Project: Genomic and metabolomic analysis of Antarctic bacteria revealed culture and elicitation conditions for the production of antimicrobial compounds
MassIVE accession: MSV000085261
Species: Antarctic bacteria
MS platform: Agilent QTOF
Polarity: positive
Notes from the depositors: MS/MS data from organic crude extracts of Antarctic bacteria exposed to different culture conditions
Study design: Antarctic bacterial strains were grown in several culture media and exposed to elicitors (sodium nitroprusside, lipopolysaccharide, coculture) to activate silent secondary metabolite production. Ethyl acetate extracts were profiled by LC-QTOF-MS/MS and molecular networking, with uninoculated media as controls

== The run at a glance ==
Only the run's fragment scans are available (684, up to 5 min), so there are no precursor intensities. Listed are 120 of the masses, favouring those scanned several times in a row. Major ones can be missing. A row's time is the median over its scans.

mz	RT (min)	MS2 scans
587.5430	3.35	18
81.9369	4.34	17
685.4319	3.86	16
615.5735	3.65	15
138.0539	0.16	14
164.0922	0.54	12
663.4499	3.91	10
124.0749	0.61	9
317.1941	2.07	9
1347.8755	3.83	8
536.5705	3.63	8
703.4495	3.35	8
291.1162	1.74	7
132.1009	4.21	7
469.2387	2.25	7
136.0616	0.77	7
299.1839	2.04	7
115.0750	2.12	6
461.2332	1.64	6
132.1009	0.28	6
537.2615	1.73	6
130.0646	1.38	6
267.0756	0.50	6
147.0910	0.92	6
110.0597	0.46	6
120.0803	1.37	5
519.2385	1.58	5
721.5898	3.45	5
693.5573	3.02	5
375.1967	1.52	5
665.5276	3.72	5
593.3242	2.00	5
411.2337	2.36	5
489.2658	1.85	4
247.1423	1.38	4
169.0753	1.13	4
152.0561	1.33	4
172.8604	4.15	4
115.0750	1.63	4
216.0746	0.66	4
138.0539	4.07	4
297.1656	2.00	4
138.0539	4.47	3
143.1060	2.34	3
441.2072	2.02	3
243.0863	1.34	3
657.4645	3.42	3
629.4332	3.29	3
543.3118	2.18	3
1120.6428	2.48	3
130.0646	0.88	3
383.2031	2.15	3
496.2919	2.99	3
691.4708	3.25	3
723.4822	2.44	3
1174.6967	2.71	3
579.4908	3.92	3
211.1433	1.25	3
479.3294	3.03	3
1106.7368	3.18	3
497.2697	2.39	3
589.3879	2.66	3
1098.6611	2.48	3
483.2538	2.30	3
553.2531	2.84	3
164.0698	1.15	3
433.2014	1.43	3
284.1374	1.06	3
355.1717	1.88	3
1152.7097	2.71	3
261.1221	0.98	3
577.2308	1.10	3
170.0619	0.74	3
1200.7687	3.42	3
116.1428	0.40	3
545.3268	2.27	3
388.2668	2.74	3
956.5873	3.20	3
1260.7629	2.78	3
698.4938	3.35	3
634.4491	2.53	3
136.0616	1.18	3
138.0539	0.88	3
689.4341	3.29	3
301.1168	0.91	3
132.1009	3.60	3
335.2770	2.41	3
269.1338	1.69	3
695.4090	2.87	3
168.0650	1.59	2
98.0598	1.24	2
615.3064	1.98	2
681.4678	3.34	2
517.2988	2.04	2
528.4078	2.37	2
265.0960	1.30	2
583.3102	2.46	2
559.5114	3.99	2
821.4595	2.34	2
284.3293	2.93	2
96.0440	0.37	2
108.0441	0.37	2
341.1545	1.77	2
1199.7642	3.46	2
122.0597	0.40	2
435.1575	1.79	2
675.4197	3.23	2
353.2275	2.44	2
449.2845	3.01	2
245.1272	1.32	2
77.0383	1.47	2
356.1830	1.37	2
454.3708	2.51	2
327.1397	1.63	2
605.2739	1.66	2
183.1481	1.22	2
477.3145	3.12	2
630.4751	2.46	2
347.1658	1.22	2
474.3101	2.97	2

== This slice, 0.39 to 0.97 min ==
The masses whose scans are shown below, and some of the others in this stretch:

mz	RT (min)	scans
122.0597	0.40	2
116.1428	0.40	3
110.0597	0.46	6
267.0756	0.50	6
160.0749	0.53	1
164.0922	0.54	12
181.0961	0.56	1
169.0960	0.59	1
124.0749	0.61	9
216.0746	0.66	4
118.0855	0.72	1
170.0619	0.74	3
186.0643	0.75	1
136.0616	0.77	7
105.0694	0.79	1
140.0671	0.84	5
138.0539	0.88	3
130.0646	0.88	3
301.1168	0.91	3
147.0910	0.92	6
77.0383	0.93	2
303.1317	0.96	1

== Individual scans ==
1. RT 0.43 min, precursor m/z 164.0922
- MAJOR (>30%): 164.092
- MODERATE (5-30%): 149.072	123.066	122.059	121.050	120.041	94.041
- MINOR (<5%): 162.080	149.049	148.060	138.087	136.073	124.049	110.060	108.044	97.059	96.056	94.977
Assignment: The ion is C7H10N5+. Confidence 1.00. Class: Imidazopyrimidines.
Fragment ions:
- 94.041 C4H4N3+ (loss of C3H6N2)
- 96.056 C4H6N3+ (loss of C3H4N2)
- 121.050 C5H5N4+ (loss of C2H5N)
- 123.066 C5H7N4+ (loss of C2H3N)
- 148.060 C6H6N5+ (loss of CH4)
- 164.092 precursor

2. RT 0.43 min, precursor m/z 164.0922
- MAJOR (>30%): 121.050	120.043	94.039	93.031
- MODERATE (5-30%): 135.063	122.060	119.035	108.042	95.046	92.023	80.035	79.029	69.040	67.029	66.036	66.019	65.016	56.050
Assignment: Likely formula C7H9N5 ([M+H]+, ion C7H10N5+). Confidence 0.97.
Fragment ions:
- 56.050 C3H6N+
- 67.029 C3H3N2+ (loss of C4H7N3)
- 79.029 C4H3N2+ (loss of C3H7N3)
- 92.023 C4H2N3+ (loss of C3H8N2)
- 94.039 C4H4N3+ (loss of C3H6N2)
- 119.035 C5H3N4+ (loss of C2H7N)
- 121.050 C5H5N4+ (loss of C2H5N)
Possible structures for C7H9N5 [M+H]+ (probability):
- 6-dimethylaminopurine, CN(C)c1ncnc2nc[nH]c12 13%
- not listed 87%

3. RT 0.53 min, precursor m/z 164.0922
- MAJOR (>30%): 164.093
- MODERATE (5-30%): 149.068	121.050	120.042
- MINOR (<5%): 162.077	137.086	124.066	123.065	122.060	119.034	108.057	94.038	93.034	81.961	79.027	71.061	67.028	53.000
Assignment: Tentative: 6-dimethylaminopurine (C7H9N5, [M+H]+), CN(C)c1ncnc2[nH]cnc12, or a close isomer. Belongs to Organoheterocyclic compounds / Imidazopyrimidines.
Fragment ions:
- 71.061 C3H7N2+ (loss of C4H3N3)
- 121.050 C5H5N4+ (loss of C2H5N)
- 123.065 C5H7N4+ (loss of C2H3N)
- 164.093 precursor

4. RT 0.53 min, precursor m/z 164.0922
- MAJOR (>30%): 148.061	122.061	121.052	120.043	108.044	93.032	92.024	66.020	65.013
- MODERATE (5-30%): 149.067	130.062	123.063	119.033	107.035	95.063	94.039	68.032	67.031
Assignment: Formula C7H9N5, ion [M+H]+. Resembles 6-dimethylaminopurine (CN(C)c1ncnc2[nH]cnc12) but not peak for peak; possibly an isomer. Compound class: Organoheterocyclic compounds > Imidazopyrimidines.
Fragment ions:
- 65.013 C3HN2+ (loss of C4H9N3)
- 92.024 C4H2N3+ (loss of C3H8N2)
- 94.039 C4H4N3+ (loss of C3H6N2)
- 107.035 C4H3N4+ (loss of C3H7N)
- 121.052 C5H5N4+ (loss of C2H5N)
- 148.061 C6H6N5+ (loss of CH4)

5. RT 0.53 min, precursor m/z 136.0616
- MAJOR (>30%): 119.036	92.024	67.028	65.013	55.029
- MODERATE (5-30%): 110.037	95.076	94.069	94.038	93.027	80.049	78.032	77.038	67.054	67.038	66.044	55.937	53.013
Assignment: C5H5N5, [M+H]+: Adenine or an isomer (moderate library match). Nc1nc[nH]c2ncnc1-2. Belongs to Organoheterocyclic compounds / Imidazopyrimidines.
Fragment ions:
- 53.013 C2HN2+ (loss of C3H5N3)
- 55.029 C2H3N2+ (loss of C3H3N3)
- 65.013 C3HN2+ (loss of C2H5N3)
- 67.028 C3H3N2+ (loss of C2H3N3)
- 92.024 C4H2N3+ (loss of CH4N2)
- 119.036 C5H3N4+ (loss of NH3)

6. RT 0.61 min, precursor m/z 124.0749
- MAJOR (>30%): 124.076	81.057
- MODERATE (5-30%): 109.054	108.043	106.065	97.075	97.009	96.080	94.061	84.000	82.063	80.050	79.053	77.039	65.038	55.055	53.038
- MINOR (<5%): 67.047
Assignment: The ion is C7H10NO+. Confidence 1.00.
Fragment ions:
- 53.038 C4H5+ (loss of C3H5NO)
- 55.055 C4H7+ (loss of C3H3NO)
- 65.038 C5H5+ (loss of C2H5NO)
- 77.039 C6H5+ (loss of CH5NO)
- 79.053 C6H7+ (loss of CH3NO)
- 80.050 C5H6N+ (loss of C2H4O)
- 96.080 C6H10N+ (loss of CO)
- 106.065 C7H8N+ (loss of H2O)
- 108.043 C6H6NO+ (loss of CH4)
- 124.076 precursor

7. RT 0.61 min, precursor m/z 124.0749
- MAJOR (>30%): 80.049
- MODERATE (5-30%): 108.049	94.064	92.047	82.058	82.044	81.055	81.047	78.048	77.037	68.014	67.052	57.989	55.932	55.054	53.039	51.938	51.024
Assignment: Likely formula C7H9NO ([M+H]+, ion C7H10NO+). Confidence 0.82.
Fragment ions:
- 51.024 C4H3+ (loss of C3H7NO)
- 53.039 C4H5+ (loss of C3H5NO)
- 55.054 C4H7+ (loss of C3H3NO)
- 68.014 C3H2NO+ (loss of C4H8)
- 77.037 C6H5+ (loss of CH5NO)
- 80.049 C5H6N+ (loss of C2H4O)
- 94.064 C6H8N+ (loss of CH2O)

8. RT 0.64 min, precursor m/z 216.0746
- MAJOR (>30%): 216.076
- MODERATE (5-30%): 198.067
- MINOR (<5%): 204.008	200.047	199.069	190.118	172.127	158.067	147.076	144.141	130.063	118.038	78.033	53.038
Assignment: [M+H]+ of C11H9N3O2; a weak lead is Pirquinozol, O=c1[nH]c2ccccc2c2cc(CO)nn12 or something close to it. Confidence 0.60.
Fragment ions:
- 78.033 C5H4N+
- 118.038 C6H4N3+ (loss of C5H6O2)
- 130.063 C9H8N+ (loss of C2H2N2O2)
- 198.067 C11H8N3O+ (loss of H2O)
- 200.047 C10H6N3O2+ (loss of CH4)
- 216.076 precursor
Possible structures for C11H9N3O2 [M+H]+ (probability):
- Pirquinozol, O=c1[nH]c2ccccc2c2cc(CO)nn12 39%
- caerulomycin H, ON=Cc1cc(O)cc(-c2ccccn2)n1 3%
- not listed 58%

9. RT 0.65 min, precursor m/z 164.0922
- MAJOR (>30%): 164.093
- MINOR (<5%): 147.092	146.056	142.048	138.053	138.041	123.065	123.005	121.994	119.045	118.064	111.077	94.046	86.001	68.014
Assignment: Ion formula probably C7H10N5+. A better scan would help confirm this.

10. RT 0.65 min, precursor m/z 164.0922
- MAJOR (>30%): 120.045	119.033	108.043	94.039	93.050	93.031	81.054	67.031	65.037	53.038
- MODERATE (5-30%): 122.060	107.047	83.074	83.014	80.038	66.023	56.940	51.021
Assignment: [M+H]+ of C7H9N5; best candidate, uncertain: 6-dimethylaminopurine, CN(C)c1ncnc2nc[nH]c12.

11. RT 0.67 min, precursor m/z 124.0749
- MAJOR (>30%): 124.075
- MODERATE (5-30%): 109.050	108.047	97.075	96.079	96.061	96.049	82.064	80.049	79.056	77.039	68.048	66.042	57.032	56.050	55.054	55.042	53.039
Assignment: Likely formula C7H9NO ([M+H]+, ion C7H10NO+).

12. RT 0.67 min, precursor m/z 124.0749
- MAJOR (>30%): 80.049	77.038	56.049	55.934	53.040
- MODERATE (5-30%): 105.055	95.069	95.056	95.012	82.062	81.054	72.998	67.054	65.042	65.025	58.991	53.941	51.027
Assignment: Likely formula C7H9NO ([M+H]+, ion C7H10NO+). Confidence 0.93.
Fragment ions:
- 56.049 C3H6N+ (loss of C4H4O)
- 67.054 C5H7+ (loss of C2H3NO)
- 77.038 C6H5+ (loss of CH5NO)
- 80.049 C5H6N+ (loss of C2H4O)
Possible structures for C7H9NO [M+H]+ (probability):
- 5-Amino-2-methylphenol, Cc1ccc(N)cc1O 10%
- 4-amino-2-methylphenol, Cc1cc(N)ccc1O 8%
- not listed 82%

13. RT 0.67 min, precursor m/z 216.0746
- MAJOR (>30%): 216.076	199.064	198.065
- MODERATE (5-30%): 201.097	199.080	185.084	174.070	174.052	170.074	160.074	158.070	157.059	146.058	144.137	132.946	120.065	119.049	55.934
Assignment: [M+H]+ of C11H9N3O2; best candidate, uncertain: Pirquinozol, O=c1[nH]c2ccccc2c2cc(CO)nn12. A better scan would help confirm this. Confidence 0.54.
Fragment ions:
- 119.049 C8H7O+ (loss of C3H3N3O)
- 146.058 C9H8NO+ (loss of C2H2N2O)
- 158.070 C9H8N3+ (loss of C2H2O2)
- 160.074 C10H10NO+ (loss of CN2O)
- 198.065 C11H8N3O+ (loss of H2O)
- 216.076 precursor
Possible structures for C11H9N3O2 [M+H]+ (probability):
- Pirquinozol, O=c1[nH]c2ccccc2c2cc(CO)nn12 54%
- not listed 46%

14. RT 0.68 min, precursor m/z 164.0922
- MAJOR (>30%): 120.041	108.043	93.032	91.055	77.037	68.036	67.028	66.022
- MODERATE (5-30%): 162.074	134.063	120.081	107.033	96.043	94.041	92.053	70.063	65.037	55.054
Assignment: [M+H]+ of C7H9N5; best candidate, uncertain: 6-dimethylaminopurine, CN(C)c1ncnc2nc[nH]c12. Confidence 0.58.
Fragment ions:
- 55.054 C4H7+
- 67.028 C3H3N2+ (loss of C4H7N3)
- 94.041 C4H4N3+ (loss of C3H6N2)
Possible structures (probability):
- 6-dimethylaminopurine, CN(C)c1ncnc2nc[nH]c12 as [M+H]+ 58%
- 3,9-dimethyladenine, Cn1cnc2c(N)nc[n+](C)c21 as [M]+ 4%
- not listed 38%

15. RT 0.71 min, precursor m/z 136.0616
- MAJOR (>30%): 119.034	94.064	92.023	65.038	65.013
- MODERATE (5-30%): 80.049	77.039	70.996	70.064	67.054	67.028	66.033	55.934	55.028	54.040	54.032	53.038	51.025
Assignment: The ion is C5H6N5+. Confidence 0.99.
Fragment ions:
- 54.032 C3H4N+ (loss of C2H2N4)
- 55.028 C2H3N2+ (loss of C3H3N3)
- 65.013 C3HN2+ (loss of C2H5N3)
- 67.028 C3H3N2+ (loss of C2H3N3)
- 92.023 C4H2N3+ (loss of CH4N2)
- 119.034 C5H3N4+ (loss of NH3)

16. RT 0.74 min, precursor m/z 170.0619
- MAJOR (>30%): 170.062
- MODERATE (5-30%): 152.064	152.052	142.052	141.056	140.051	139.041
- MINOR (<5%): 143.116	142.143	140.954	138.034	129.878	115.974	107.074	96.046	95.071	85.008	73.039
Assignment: Ion formula probably C8H12NOS+. A better scan would help confirm this.

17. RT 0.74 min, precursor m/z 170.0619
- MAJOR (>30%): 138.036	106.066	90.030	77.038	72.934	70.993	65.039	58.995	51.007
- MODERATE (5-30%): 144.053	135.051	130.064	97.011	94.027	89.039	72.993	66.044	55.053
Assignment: Likely formula C8H11NOS ([M+H]+, ion C8H12NOS+). A better scan would help confirm this. Confidence 0.77.
Fragment ions:
- 55.053 C4H7+
- 58.995 C2H3S+
- 65.039 C5H5+
- 70.993 C3H3S+ (loss of C5H9NO)
- 77.038 C6H5+ (loss of C2H7NOS)
- 89.039 C7H5+
- 94.027 C5H4NO+ (loss of C3H8S)
- 97.011 C5H5S+ (loss of C3H7NO)
- 106.066 C7H8N+ (loss of CH4OS)
- 138.036 C7H8NS+ (loss of CH4O)

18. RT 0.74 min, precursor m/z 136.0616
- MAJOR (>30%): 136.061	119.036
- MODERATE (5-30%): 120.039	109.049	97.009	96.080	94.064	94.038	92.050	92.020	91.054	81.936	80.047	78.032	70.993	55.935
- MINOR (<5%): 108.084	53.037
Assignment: The ion is C5H6N5+.

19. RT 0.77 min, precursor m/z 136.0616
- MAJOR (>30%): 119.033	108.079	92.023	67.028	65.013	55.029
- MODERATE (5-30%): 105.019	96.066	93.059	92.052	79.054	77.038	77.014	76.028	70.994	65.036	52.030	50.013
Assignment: The ion is C5H6N5+. Confidence 1.00.
Fragment ions:
- 55.029 C2H3N2+ (loss of C3H3N3)
- 65.013 C3HN2+ (loss of C2H5N3)
- 67.028 C3H3N2+ (loss of C2H3N3)
- 77.014 C4HN2+ (loss of CH5N3)
- 92.023 C4H2N3+ (loss of CH4N2)
- 105.019 C4HN4+ (loss of CH5N)

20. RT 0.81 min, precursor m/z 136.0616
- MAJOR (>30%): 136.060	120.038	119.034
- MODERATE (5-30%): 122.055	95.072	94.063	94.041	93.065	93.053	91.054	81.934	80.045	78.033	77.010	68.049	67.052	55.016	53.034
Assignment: Ion formula probably C5H6N5+. Much of the strong signal is not assigned to this ion.

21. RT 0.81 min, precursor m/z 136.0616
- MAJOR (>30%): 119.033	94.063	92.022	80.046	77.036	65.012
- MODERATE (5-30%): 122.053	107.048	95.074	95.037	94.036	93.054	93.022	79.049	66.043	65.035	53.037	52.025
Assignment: The ion is C5H6N5+. Much of the strong signal is not assigned to this ion.

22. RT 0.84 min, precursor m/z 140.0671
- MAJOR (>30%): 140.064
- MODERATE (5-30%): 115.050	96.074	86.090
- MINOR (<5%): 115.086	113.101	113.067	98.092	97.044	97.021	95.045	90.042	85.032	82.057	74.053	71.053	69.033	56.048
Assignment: Mass differences fit CH3NO to 95.045. Small ions: 56.048 C3H6N+. Formula: undetermined. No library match.

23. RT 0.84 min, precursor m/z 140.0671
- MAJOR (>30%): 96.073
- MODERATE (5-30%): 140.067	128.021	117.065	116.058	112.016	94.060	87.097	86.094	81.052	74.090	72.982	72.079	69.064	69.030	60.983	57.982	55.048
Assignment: Ion formula probably C5H11NNaO2+. A better scan would help confirm this. Much of the strong signal is not assigned to this ion.

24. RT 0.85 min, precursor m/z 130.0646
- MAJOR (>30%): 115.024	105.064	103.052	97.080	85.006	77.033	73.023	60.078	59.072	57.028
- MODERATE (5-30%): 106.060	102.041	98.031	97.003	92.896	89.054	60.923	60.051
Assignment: Mass differences fit C2H7N to 85.006. Formula: undetermined. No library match.

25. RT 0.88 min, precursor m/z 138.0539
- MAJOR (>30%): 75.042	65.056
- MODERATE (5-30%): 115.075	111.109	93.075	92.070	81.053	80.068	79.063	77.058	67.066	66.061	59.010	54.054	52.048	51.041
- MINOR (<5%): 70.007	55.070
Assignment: Ion formula probably C7H8NO2+. Much of the strong signal is not assigned to this ion.

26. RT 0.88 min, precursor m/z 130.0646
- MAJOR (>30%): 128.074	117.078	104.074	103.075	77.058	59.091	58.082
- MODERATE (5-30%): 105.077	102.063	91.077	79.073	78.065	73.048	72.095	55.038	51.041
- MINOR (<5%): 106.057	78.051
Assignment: The ion is C9H8N+. A better scan would help confirm this. Much of the strong signal is not assigned to this ion.

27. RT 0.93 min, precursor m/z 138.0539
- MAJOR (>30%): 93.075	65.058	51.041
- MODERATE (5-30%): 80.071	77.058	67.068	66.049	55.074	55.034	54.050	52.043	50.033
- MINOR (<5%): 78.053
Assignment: Ion formula probably C7H8NO2+. A better scan would help confirm this. Much of the strong signal is not assigned to this ion.

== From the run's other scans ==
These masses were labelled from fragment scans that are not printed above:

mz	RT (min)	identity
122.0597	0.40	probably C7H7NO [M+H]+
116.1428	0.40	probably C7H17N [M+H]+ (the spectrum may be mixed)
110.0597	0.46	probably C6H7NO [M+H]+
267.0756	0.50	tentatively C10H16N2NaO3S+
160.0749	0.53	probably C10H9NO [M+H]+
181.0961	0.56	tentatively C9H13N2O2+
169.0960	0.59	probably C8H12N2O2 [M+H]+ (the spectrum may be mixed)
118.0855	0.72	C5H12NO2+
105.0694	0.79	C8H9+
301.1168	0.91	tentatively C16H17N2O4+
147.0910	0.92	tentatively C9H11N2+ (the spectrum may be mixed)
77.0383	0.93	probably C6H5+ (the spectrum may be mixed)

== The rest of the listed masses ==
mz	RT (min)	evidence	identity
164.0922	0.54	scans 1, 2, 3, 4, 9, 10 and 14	tentatively 6-dimethylaminopurine or an isomer, C7H9N5 [M+H]+
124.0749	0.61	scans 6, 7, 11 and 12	probably C7H9NO [M+H]+
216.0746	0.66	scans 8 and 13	tentatively Pirquinozol or an isomer, C11H9N3O2 [M+H]+
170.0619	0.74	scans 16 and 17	probably C8H11NOS [M+H]+
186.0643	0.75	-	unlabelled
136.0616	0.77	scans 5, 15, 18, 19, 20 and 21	tentatively Adenine or an isomer, C5H5N5 [M+H]+
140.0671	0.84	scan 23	tentatively C5H11NNaO2+ (the spectrum may be mixed)
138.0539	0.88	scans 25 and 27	tentatively C7H8NO2+ (the spectrum may be mixed)
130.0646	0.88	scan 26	probably C9H8N+ (the spectrum may be mixed)
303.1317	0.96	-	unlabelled